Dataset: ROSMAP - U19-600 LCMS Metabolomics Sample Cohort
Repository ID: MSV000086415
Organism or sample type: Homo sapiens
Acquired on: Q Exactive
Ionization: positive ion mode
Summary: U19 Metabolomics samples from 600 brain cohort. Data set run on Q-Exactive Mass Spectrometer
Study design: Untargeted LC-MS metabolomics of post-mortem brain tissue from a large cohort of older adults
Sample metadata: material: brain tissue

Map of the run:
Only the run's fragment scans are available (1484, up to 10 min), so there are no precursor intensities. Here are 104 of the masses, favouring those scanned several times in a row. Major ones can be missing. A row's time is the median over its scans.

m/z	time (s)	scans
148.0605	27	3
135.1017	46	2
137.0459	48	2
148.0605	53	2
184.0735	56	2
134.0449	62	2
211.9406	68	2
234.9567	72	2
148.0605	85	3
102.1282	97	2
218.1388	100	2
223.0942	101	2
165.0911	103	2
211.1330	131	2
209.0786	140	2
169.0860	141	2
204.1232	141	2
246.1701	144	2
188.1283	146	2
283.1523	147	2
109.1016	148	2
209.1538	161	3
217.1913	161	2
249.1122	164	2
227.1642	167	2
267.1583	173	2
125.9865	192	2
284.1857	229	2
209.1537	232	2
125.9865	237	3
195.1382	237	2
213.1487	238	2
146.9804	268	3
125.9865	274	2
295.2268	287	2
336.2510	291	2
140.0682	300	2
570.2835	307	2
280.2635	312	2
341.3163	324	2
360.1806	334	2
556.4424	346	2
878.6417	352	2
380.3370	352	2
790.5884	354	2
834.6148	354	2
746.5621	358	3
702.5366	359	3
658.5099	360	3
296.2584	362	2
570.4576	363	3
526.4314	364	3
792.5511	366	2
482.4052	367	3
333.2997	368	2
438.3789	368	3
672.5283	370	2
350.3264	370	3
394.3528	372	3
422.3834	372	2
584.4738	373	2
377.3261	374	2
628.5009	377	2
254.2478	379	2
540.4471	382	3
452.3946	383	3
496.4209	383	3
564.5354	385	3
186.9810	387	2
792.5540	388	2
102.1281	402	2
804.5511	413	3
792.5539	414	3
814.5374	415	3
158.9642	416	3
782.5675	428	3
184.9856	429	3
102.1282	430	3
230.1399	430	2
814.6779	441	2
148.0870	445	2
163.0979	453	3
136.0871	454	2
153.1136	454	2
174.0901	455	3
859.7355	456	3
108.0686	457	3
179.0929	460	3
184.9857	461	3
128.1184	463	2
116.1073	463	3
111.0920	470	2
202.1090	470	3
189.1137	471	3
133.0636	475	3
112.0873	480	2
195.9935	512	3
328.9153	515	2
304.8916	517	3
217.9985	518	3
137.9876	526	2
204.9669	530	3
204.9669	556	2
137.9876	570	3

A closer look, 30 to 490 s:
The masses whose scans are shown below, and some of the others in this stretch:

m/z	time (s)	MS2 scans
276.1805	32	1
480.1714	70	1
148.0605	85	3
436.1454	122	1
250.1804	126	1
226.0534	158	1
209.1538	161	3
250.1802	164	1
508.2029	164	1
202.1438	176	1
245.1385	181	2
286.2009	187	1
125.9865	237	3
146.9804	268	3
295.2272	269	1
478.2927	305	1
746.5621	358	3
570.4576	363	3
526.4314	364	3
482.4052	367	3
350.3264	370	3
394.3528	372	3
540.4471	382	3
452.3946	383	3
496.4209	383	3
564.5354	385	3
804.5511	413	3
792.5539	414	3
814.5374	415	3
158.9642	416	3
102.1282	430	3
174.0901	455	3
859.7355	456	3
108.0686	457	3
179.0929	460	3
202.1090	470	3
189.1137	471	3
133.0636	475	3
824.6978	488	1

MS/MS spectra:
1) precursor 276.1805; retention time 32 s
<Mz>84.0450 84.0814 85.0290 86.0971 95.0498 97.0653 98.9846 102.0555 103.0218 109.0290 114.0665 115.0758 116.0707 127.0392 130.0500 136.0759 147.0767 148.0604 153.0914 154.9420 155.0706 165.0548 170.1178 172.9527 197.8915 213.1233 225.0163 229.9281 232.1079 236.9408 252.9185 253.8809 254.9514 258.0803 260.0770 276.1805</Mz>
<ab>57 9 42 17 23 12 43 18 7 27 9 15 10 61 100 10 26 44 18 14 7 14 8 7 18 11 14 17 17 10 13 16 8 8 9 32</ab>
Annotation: Level 3: CAR 6:0;O | C13H25NO5 | [M+H]+.
Peak formulas, by exact mass: 84.0450: C4H6NO+ loss of C9H20O4; 84.0814: C5H10N+ loss of C8H16O5; 85.0290: C4H5O2+ loss of C9H21NO3; 86.0971: C5H12N+ loss of C8H14O5; 95.0498: C6H7O+; 97.0653: C6H9O+ loss of C7H17NO4; 102.0555: C4H8NO2+ loss of C9H18O3; 109.0290: C6H5O2+; 115.0758: C6H11O2+ loss of C7H15NO3; 116.0707: C5H10NO2+ loss of C8H16O3; 127.0392: C6H7O3+; 130.0500: C5H8NO3+ loss of C8H18O2; 136.0759: C8H10NO+; 148.0604: C5H10NO4+ loss of C8H16O; 170.1178: C9H16NO2+ loss of C4H10O3; 276.1805: C13H26NO5+ precursor

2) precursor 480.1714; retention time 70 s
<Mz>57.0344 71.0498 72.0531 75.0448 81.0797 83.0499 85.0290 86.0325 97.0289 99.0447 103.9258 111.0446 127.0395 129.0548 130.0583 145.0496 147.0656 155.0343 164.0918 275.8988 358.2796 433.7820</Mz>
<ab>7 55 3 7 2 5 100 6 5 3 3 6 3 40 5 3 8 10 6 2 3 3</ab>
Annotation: Likely formula C19H26O13 ([M+NH4]+, ion C19H30NO13+). Confidence 0.99. Class: Organooxygen compounds.
Peak formulas, by exact mass: 57.0344: C3H5O+; 71.0498: C4H7O+; 75.0448: C3H7O2+; 83.0499: C5H7O+; 85.0290: C4H5O2+; 97.0289: C5H5O2+; 111.0446: C6H7O2+; 129.0548: C6H9O3+; 147.0656: C6H11O4+; 155.0343: C7H7O4+; 164.0918: C6H14NO4+

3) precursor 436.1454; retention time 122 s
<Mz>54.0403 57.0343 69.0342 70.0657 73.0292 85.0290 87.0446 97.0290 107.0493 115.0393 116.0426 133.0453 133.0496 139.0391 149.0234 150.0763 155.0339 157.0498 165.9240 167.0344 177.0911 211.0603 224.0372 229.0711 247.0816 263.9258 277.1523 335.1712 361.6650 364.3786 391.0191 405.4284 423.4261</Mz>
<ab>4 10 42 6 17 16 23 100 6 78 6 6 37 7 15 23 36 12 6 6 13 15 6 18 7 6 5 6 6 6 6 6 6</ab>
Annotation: Composition C17H26NO12+; not identified further. Confidence 0.99.
Peak formulas, by exact mass: 57.0343: C3H5O+; 69.0342: C4H5O+; 73.0292: C3H5O2+; 85.0290: C4H5O2+; 87.0446: C4H7O2+; 97.0290: C5H5O2+; 107.0493: C7H7O+; 115.0393: C5H7O3+; 133.0496: C5H9O4+; 139.0391: C7H7O3+; 149.0234: C8H5O3+; 150.0763: C5H12NO4+; 155.0339: C7H7O4+; 157.0498: C7H9O4+; 167.0344: C8H7O4+; 177.0911: C11H13O2+; 211.0603: C10H11O5+; 229.0711: C10H13O6+; 247.0816: C10H15O7+ loss of C7H11NO5

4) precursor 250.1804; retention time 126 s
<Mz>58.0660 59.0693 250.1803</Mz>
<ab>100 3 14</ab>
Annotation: Composition C15H24NO2+; not identified further. Confidence 1.00.
Ranked candidates for C15H23NO2 [M+H]+: N,O-Desmethyltramadol, CN(C)CC1CCCCC1(O)c1cccc(O)c1, p=10%; none of these, p=90%
Peak formulas, by exact mass: 58.0660: C3H8N+ loss of C12H16O2; 250.1803: C15H24NO2+ precursor

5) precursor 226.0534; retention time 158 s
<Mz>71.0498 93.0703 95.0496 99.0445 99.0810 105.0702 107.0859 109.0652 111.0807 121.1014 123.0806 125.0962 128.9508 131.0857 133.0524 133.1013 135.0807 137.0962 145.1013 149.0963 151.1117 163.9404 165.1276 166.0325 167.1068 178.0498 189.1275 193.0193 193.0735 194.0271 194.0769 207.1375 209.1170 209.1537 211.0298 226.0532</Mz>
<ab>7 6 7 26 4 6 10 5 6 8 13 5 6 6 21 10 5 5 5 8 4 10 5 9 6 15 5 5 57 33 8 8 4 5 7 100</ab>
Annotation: Ion C10H12NO3S+; neutral C10H11NO3S, RDBE 6; structure open.
Peak formulas, by exact mass: 71.0498: C4H7O+ loss of C6H5NO2S; 93.0703: C7H9+ loss of C3H3NO3S; 95.0496: C6H7O+ loss of C4H5NO2S; 99.0445: C5H7O2+ loss of C5H5NOS; 105.0702: C8H9+ loss of C2H3NO3S; 107.0859: C8H11+ loss of C2HNO3S; 109.0652: C7H9O+ loss of C3H3NO2S; 111.0807: C7H11O+ loss of C3HNO2S; 123.0806: C8H11O+ loss of C2HNO2S; 131.0857: C10H11+ loss of HNO3S; 133.0524: C8H7NO+•; 135.0807: C9H11O+ loss of CHNO2S; 166.0325: C8H8NOS+ loss of C2H4O2; 178.0498: C9H8NO3+ loss of CH4S; 193.0735: C10H11NO3+•; 194.0271: C9H8NO2S+ loss of CH4O; 211.0298: C9H9NO3S+•; 226.0532: C10H12NO3S+ precursor

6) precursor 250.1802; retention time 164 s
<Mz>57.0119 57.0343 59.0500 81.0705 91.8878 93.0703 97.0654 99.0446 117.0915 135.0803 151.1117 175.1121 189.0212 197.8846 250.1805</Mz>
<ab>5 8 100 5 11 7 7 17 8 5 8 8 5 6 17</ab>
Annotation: Composition C15H24NO2+; not identified further. Confidence 0.99.
Peak formulas, by exact mass: 57.0343: C3H5O+ loss of C12H19NO; 59.0500: C3H7O+ loss of C12H17NO; 81.0705: C6H9+ loss of C9H15NO2; 93.0703: C7H9+ loss of C8H15NO2; 97.0654: C6H9O+ loss of C9H15NO; 99.0446: C5H7O2+ loss of C10H17N; 117.0915: C6H13O2+ loss of C9H11N; 135.0803: C9H11O+ loss of C6H13NO; 151.1117: C10H15O+ loss of C5H9NO; 175.1121: C12H15O+ loss of C3H9NO; 250.1805: C15H24NO2+ precursor

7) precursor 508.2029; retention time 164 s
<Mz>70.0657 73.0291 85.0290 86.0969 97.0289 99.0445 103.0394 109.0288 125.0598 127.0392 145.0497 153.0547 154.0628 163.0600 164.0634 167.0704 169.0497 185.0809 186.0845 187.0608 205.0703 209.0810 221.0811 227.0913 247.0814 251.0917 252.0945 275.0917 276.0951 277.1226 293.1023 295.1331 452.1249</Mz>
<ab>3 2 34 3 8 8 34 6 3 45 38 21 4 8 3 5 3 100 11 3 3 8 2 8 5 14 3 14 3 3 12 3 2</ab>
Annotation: Likely formula C21H30O13 ([M+NH4]+, ion C21H34NO13+). Confidence 0.99.
Ranked candidates for C21H30O13 [M+NH4]+: COc1cc(OC2OC(COC(=O)CC(C)(O)CC(=O)O)C(O)C(O)C2O)cc(OC)c1OC (in silico), p=22%; none of these, p=78%
Peak formulas, by exact mass: 85.0290: C4H5O2+; 97.0289: C5H5O2+; 99.0445: C5H7O2+; 103.0394: C4H7O3+; 109.0288: C6H5O2+; 127.0392: C6H7O3+; 145.0497: C6H9O4+; 153.0547: C8H9O3+; 163.0600: C6H11O5+; 167.0704: C9H11O3+; 185.0809: C9H13O4+; 209.0810: C11H13O4+; 227.0913: C11H15O5+; 247.0814: C10H15O7+; 251.0917: C13H15O5+; 275.0917: C15H15O5+

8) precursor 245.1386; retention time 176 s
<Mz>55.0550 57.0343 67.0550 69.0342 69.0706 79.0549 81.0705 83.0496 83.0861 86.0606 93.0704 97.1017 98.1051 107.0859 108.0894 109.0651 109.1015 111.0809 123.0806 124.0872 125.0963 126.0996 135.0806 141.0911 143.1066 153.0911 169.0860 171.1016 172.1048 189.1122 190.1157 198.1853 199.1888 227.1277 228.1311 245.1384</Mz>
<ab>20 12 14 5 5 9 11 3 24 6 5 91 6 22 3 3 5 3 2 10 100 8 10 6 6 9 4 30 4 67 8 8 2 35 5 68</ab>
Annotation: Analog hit: Azelaic acid | O=C(O)CCCCCCCC(=O)O | [M+H]+ | delta +56.0262 | +C3H4O. Likely C12H20O5, observed as [M+H]+. The link is tentative.
Peak formulas, by exact mass: 55.0550: C4H7+ loss of C8H14O5; 67.0550: C5H7+ loss of C7H14O5; 69.0342: C4H5O+ loss of C8H16O4; 69.0706: C5H9+ loss of C7H12O5; 79.0549: C6H7+ loss of C6H14O5; 81.0705: C6H9+ loss of C6H12O5; 83.0496: C5H7O+ loss of C7H14O4; 83.0861: C6H11+ loss of C6H10O5; 93.0704: C7H9+ loss of C5H12O5; 97.1017: C7H13+ loss of C5H8O5; 107.0859: C8H11+ loss of C4H10O5; 109.1015: C8H13+ loss of C4H8O5; 111.0809: C7H11O+ loss of C5H10O4; 123.0806: C8H11O+ loss of C4H10O4; 125.0963: C8H13O+ loss of C4H8O4; 135.0806: C9H11O+; 141.0911: C8H13O2+ loss of C4H8O3; 143.1066: C8H15O2+ loss of C4H6O3; 153.0911: C9H13O2+ loss of C3H8O3; 171.1016: C9H15O3+ loss of C3H6O2; 189.1122: C9H17O4+ loss of C3H4O; 227.1277: C12H19O4+ loss of H2O; 245.1384: C12H21O5+ precursor

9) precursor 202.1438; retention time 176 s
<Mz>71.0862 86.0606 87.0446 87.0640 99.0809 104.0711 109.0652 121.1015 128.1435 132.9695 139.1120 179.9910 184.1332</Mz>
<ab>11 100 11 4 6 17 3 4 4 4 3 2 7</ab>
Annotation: C10H19NO3, [M+H]+: GABA-C6:0 or an isomer (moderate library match). CCCCCC(=O)NCCCC(=O)O.
Peak formulas, by exact mass: 86.0606: C4H8NO+ loss of C6H12O2; 87.0446: C4H7O2+ loss of C6H13NO; 99.0809: C6H11O+ loss of C4H9NO2; 104.0711: C4H10NO2+ loss of C6H10O

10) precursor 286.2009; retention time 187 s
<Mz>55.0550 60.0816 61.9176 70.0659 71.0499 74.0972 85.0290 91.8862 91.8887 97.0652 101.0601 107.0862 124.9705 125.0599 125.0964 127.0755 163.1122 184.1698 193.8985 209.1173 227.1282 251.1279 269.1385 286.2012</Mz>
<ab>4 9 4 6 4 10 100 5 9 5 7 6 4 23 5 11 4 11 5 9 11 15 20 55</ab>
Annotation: [M+H]+ of CAR 8:1, C15H27NO4 (rule-based lipid annotation).
Peak formulas, by exact mass: 55.0550: C4H7+; 60.0816: C3H10N+; 70.0659: C4H8N+; 74.0972: C4H12N+; 85.0290: C4H5O2+; 97.0652: C6H9O+ loss of C9H19NO3; 101.0601: C5H9O2+ loss of C10H19NO2; 107.0862: C8H11+ loss of C7H17NO4; 125.0599: C7H9O2+ loss of C8H19NO2; 125.0964: C8H13O+ loss of C7H15NO3; 127.0755: C7H11O2+ loss of C8H17NO2; 184.1698: C11H22NO+ loss of C4H6O3; 209.1173: C12H17O3+; 227.1282: C12H19O4+ loss of C3H9N; 286.2012: C15H28NO4+ precursor

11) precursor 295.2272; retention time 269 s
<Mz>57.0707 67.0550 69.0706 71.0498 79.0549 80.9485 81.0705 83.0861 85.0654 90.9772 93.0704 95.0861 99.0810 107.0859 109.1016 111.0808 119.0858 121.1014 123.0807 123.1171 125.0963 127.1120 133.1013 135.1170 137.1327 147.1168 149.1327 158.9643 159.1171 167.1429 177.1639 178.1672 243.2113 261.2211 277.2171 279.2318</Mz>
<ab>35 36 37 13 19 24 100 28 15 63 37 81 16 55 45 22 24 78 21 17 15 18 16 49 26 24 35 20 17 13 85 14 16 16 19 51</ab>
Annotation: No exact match. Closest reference: FA 18:2;O ([M+H-H2O]+ 279.2319), shifted by +15.9949 (+O). That gives C18H31O3+. Treat the relationship as a lead only.
Peak formulas, by exact mass: 57.0707: C4H9+; 67.0550: C5H7+; 69.0706: C5H9+; 71.0498: C4H7O+; 79.0549: C6H7+; 81.0705: C6H9+; 83.0861: C6H11+; 85.0654: C5H9O+; 93.0704: C7H9+; 95.0861: C7H11+; 99.0810: C6H11O+ loss of C12H20O2; 107.0859: C8H11+ loss of C10H20O3; 109.1016: C8H13+ loss of C10H18O3; 111.0808: C7H11O+ loss of C11H20O2; 119.0858: C9H11+ loss of C9H20O3; 121.1014: C9H13+ loss of C9H18O3; 123.0807: C8H11O+ loss of C10H20O2; 123.1171: C9H15+ loss of C9H16O3; 125.0963: C8H13O+ loss of C10H18O2; 127.1120: C8H15O+ loss of C10H16O2; 133.1013: C10H13+ loss of C8H18O3; 135.1170: C10H15+ loss of C8H16O3; 137.1327: C10H17+ loss of C8H14O3; 147.1168: C11H15+ loss of C7H16O3; 149.1327: C11H17+ loss of C7H14O3; 159.1171: C12H15+; 277.2171: C18H29O2+ loss of H2O

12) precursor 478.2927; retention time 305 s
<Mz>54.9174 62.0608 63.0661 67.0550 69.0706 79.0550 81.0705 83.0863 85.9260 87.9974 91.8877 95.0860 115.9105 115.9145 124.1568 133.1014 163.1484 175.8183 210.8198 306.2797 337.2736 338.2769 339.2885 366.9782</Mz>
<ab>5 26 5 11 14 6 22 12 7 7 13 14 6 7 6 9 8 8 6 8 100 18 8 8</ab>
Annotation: Fragments are those of a lysophosphatidylethanolamine. Mass fits LPE 18:2, C23H44NO7P, as [M+H]+.
Peak formulas, by exact mass: 62.0608: C2H8NO+; 67.0550: C5H7+; 69.0706: C5H9+; 79.0550: C6H7+; 81.0705: C6H9+; 83.0863: C6H11+; 95.0860: C7H11+; 133.1014: C10H13+; 163.1484: C12H19+; 306.2797: C20H36NO+ loss of C3H9O6P

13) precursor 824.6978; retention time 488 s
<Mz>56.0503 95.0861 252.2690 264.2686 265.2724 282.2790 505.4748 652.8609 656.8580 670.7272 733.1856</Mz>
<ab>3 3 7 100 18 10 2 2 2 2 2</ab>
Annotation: The fragments point to hexosylceramide: HexCer 18:1;O2/25:1, C49H93NO8, [M+H]+. Double-bond positions are not determined.
Peak formulas, by exact mass: 252.2690: C17H34N+; 264.2686: C18H34N+

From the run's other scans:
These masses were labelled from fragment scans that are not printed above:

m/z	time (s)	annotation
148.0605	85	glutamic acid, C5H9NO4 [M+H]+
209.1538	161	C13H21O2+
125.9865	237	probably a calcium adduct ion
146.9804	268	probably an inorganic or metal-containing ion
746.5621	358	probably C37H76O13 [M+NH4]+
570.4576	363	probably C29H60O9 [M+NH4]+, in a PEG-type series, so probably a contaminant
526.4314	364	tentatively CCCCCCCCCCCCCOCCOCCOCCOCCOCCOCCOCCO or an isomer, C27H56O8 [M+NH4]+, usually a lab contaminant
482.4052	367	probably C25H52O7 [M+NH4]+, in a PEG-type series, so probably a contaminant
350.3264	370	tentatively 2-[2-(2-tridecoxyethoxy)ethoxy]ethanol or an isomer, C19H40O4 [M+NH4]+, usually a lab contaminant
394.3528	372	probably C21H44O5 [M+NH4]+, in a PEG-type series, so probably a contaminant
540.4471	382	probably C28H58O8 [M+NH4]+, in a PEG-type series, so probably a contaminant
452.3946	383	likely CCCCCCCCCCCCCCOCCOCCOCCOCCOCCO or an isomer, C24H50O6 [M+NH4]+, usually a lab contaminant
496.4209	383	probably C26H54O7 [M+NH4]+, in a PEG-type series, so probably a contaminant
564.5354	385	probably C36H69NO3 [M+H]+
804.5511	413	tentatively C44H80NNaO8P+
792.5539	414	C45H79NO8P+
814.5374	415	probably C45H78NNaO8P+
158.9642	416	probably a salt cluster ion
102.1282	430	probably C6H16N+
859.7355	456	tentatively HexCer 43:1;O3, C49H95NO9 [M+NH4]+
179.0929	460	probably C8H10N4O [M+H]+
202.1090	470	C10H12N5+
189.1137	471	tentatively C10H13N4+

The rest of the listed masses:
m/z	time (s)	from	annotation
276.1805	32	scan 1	CAR 6:0;O, C13H25NO5 [M+H]+
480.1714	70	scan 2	probably C19H26O13 [M+NH4]+
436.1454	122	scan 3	C17H26NO12+
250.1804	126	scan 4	C15H24NO2+
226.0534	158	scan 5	C10H12NO3S+
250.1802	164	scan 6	C15H24NO2+
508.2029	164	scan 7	probably C21H30O13 [M+NH4]+
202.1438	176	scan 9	tentatively GABA-C6:0 or an isomer, C10H19NO3 [M+H]+
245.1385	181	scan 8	probably C12H20O5 [M+H]+
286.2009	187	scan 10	CAR 8:1, C15H27NO4 [M+H]+
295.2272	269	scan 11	C18H31O3+
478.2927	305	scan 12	LPE 18:2, C23H44NO7P [M+H]+
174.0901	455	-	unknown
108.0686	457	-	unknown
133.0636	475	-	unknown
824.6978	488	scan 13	HexCer 18:1;O2/25:1, C49H93NO8 [M+H]+